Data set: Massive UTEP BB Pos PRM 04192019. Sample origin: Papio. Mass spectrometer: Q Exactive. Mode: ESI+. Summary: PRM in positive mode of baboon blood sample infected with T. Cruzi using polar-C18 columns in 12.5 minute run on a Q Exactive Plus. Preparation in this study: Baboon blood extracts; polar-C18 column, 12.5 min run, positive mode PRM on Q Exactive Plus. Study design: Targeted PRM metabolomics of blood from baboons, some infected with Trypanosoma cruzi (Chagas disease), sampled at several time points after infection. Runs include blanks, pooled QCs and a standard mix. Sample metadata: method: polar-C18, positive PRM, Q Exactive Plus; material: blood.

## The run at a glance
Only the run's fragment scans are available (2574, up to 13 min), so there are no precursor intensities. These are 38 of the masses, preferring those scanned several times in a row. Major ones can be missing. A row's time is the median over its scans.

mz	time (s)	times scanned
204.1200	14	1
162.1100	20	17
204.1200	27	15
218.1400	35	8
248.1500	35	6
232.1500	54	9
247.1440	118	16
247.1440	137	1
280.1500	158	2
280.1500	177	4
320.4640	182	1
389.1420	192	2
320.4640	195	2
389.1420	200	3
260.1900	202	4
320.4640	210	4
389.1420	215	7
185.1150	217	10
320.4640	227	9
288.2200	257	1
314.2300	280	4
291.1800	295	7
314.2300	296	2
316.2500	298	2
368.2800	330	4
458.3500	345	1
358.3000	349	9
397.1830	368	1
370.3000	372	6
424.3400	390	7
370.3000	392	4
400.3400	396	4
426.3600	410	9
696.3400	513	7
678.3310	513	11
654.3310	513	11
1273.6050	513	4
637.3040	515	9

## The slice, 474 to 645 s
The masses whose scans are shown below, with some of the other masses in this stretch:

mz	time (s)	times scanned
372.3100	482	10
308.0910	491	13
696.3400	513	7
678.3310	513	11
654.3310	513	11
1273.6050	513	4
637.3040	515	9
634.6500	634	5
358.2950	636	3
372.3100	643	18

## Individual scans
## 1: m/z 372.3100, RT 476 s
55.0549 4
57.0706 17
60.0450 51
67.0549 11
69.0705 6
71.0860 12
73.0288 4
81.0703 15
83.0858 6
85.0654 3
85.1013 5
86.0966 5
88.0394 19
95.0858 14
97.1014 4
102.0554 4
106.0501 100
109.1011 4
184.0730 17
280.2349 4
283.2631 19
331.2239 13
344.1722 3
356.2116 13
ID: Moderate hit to Ser-C18:0, CCCCCCCCCCCCCCCCCC(=O)NC(CO)C(=O)O; C21H41NO4 as [M+H]+. The formula is firmer than the structure. Chain, branch and double-bond positions are not determined.
Peak formulas, by exact mass: 57.0706 C4H9+; 60.0450 C2H6NO+; 67.0549 C5H7+; 71.0860 C5H11+; 81.0703 C6H9+; 85.1013 C6H13+; 88.0394 C3H6NO2+; 95.0858 C7H11+; 106.0501 C3H8NO3+; 109.1011 C8H13+

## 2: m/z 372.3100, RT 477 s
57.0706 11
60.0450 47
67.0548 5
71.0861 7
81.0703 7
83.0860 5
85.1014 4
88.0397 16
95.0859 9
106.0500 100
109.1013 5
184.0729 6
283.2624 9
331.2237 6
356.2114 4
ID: [M+H]+ of Ser-C18:0 (C21H41NO4); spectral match. O=C(O)C(CO)NC(=O)CCCCCCCCCCCCCCCCC Branching and double-bond position are not determined by this spectrum.
Peak formulas, by exact mass: 57.0706 C4H9+; 60.0450 C2H6NO+; 67.0548 C5H7+; 71.0861 C5H11+; 81.0703 C6H9+; 85.1014 C6H13+; 88.0397 C3H6NO2+; 95.0859 C7H11+; 106.0500 C3H8NO3+; 109.1013 C8H13+

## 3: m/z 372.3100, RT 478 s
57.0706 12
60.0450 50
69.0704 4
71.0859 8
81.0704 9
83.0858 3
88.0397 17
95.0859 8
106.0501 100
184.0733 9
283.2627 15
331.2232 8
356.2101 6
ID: C21H41NO4, [M+H]+: Ser-C18:0 or an isomer (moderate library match). CCCCCCCCCCCCCCCCCC(=O)NC(CO)C(=O)O Branching and double-bond position are not determined by this spectrum.
Peak formulas, by exact mass: 57.0706 C4H9+; 60.0450 C2H6NO+; 71.0859 C5H11+; 81.0704 C6H9+; 88.0397 C3H6NO2+; 95.0859 C7H11+; 106.0501 C3H8NO3+

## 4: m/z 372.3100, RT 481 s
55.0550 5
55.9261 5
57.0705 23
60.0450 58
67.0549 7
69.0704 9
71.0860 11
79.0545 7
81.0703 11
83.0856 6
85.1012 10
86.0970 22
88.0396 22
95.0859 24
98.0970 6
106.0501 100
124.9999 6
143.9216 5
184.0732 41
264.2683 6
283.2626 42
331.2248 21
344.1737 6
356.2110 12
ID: [M+H]+ of C21H41NO4. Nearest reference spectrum Ser-C18:0, CCCCCCCCCCCCCCCCCC(=O)NC(CO)C(=O)O; the fit is partial, so an isomer is as likely. Chain, branch and double-bond positions are not determined.
Peak formulas, by exact mass: 57.0705 C4H9+; 60.0450 C2H6NO+; 67.0549 C5H7+; 71.0860 C5H11+; 81.0703 C6H9+; 85.1012 C6H13+; 88.0396 C3H6NO2+; 95.0859 C7H11+; 106.0501 C3H8NO3+

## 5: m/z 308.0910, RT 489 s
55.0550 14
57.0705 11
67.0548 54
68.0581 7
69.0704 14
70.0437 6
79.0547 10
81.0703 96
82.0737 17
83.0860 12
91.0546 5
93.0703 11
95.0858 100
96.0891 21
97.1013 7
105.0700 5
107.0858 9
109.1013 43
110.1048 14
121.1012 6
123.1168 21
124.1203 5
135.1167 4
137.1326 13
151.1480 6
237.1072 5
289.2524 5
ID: The ion is best explained as C18H14NO4+.
Peak formulas, by exact mass: 55.0550 C4H7+; 67.0548 C5H7+; 79.0547 C6H7+; 91.0546 C7H7+; 105.0700 C8H9+

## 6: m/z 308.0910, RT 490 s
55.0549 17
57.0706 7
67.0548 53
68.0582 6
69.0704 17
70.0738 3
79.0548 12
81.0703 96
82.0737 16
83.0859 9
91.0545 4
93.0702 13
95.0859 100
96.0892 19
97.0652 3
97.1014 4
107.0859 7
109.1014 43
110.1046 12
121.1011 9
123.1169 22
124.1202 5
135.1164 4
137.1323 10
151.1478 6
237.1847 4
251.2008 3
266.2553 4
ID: Precursor ion composition C18H14NO4+; no structure assigned.
Peak formulas, by exact mass: 55.0549 C4H7+; 67.0548 C5H7+; 79.0548 C6H7+; 91.0545 C7H7+

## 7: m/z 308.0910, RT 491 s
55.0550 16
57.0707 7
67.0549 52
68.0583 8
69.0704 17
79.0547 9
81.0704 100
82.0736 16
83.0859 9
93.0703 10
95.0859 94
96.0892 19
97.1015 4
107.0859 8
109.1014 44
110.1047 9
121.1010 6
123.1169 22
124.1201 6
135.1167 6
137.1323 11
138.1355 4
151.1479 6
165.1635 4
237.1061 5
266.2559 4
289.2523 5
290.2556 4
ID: The ion is best explained as C18H14NO4+.
Peak formulas, by exact mass: 55.0550 C4H7+; 67.0549 C5H7+; 79.0547 C6H7+

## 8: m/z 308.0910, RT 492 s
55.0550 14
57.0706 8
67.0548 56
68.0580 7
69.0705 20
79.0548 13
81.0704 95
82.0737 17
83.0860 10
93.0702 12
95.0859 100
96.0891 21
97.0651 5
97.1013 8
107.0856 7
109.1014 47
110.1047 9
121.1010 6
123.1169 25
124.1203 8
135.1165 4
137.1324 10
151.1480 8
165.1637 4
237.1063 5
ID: The ion is best explained as C18H14NO4+.
Peak formulas, by exact mass: 55.0550 C4H7+; 67.0548 C5H7+; 79.0548 C6H7+

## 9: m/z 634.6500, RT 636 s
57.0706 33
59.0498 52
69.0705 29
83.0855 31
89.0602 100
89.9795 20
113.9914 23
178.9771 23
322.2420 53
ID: Ion formula probably C42H84NO2+. Estimated probability 0.52.
Peak formulas, by exact mass: 57.0706 C4H9+; 59.0498 C3H7O+; 69.0705 C5H9+; 83.0855 C6H11+
Ranked candidates: 2,3-bis[(Z)-octadec-9-enoxy]propyl-trimethylazanium, CCCCCCCCC=CCCCCCCCCOCC(C[N+](C)(C)C)OCCCCCCCCC=CCCCCCCCC as [M]+: 13%; [(Z)-docos-13-enyl] (Z)-icos-11-enoate, CCCCCCCCC=CCCCCCCCCCCCCOC(=O)CCCCCCCCCC=CCCCCCCCC as [M+NH4]+: 4%; not listed: 83%

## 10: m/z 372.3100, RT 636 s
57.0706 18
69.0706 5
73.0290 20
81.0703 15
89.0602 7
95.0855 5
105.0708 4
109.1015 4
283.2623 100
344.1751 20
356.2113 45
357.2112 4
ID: Ion formula probably C21H42NO4+. A better scan would help confirm this. Estimated probability 0.82.
Peak formulas, by exact mass: 57.0706 C4H9+; 69.0706 C5H9+; 73.0290 C3H5O2+; 81.0703 C6H9+; 95.0855 C7H11+; 283.2623 C18H35O2+ loss of C3H7NO2

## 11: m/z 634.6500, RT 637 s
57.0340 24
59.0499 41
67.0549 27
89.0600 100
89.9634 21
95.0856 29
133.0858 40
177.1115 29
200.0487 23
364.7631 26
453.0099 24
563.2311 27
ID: Ion formula probably C42H84NO2+. A better scan would help confirm this. Estimated probability 0.71.
Peak formulas, by exact mass: 57.0340 C3H5O+; 59.0499 C3H7O+; 67.0549 C5H7+; 95.0856 C7H11+

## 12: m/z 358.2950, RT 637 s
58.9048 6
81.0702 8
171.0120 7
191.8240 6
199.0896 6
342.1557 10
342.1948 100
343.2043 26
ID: Ion formula probably C20H40NO4+. This ion alone may not settle the call.

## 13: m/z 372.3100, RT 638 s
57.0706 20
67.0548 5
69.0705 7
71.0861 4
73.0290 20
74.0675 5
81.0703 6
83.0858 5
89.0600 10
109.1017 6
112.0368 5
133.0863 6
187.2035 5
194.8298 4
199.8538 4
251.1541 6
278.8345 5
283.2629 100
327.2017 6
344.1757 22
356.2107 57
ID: Ion formula probably C21H42NO4+. A better scan would help confirm this. Estimated probability 0.83.
Peak formulas, by exact mass: 57.0706 C4H9+; 67.0548 C5H7+; 69.0705 C5H9+; 71.0861 C5H11+; 73.0290 C3H5O2+; 81.0703 C6H9+; 83.0858 C6H11+; 109.1017 C8H13+; 283.2629 C18H35O2+ loss of C3H7NO2

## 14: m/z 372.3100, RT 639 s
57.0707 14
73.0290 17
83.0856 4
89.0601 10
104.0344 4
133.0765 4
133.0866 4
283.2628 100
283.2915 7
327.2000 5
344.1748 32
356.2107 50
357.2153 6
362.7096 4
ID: Ion formula probably C21H42NO4+. A better scan would help confirm this. Estimated probability 0.83.
Peak formulas, by exact mass: 57.0707 C4H9+; 73.0290 C3H5O2+; 83.0856 C6H11+; 283.2628 C18H35O2+ loss of C3H7NO2

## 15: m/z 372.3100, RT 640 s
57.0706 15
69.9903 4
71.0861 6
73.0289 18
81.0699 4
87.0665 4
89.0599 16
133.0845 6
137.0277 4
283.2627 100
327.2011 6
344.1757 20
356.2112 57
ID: Ion formula probably C21H42NO4+. A better scan would help confirm this. Estimated probability 0.82.
Peak formulas, by exact mass: 57.0706 C4H9+; 71.0861 C5H11+; 73.0289 C3H5O2+; 283.2627 C18H35O2+ loss of C3H7NO2

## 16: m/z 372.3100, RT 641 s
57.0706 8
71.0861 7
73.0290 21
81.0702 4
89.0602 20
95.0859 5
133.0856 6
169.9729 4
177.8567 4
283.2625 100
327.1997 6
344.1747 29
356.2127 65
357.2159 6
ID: Ion formula probably C21H42NO4+. A better scan would help confirm this. Estimated probability 0.82.
Peak formulas, by exact mass: 57.0706 C4H9+; 71.0861 C5H11+; 73.0290 C3H5O2+; 81.0702 C6H9+; 95.0859 C7H11+; 283.2625 C18H35O2+ loss of C3H7NO2

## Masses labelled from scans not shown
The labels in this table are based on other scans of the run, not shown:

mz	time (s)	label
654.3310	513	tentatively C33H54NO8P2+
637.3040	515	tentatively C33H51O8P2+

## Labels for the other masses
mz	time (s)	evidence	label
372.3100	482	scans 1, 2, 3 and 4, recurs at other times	putatively Ser-C18:0 or an isomer, C21H41NO4 [M+H]+ (perhaps background, or a peak's tail)
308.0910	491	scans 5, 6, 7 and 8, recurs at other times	C18H14NO4+ (perhaps background, or a peak's tail)
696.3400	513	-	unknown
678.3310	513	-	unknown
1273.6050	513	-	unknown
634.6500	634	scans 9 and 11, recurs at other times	tentatively C42H84NO2+ (perhaps background, or a peak's tail)
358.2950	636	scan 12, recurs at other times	tentatively C20H40NO4+ (perhaps background, or a peak's tail)
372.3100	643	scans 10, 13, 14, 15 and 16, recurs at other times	tentatively C21H42NO4+ (perhaps background, or a peak's tail)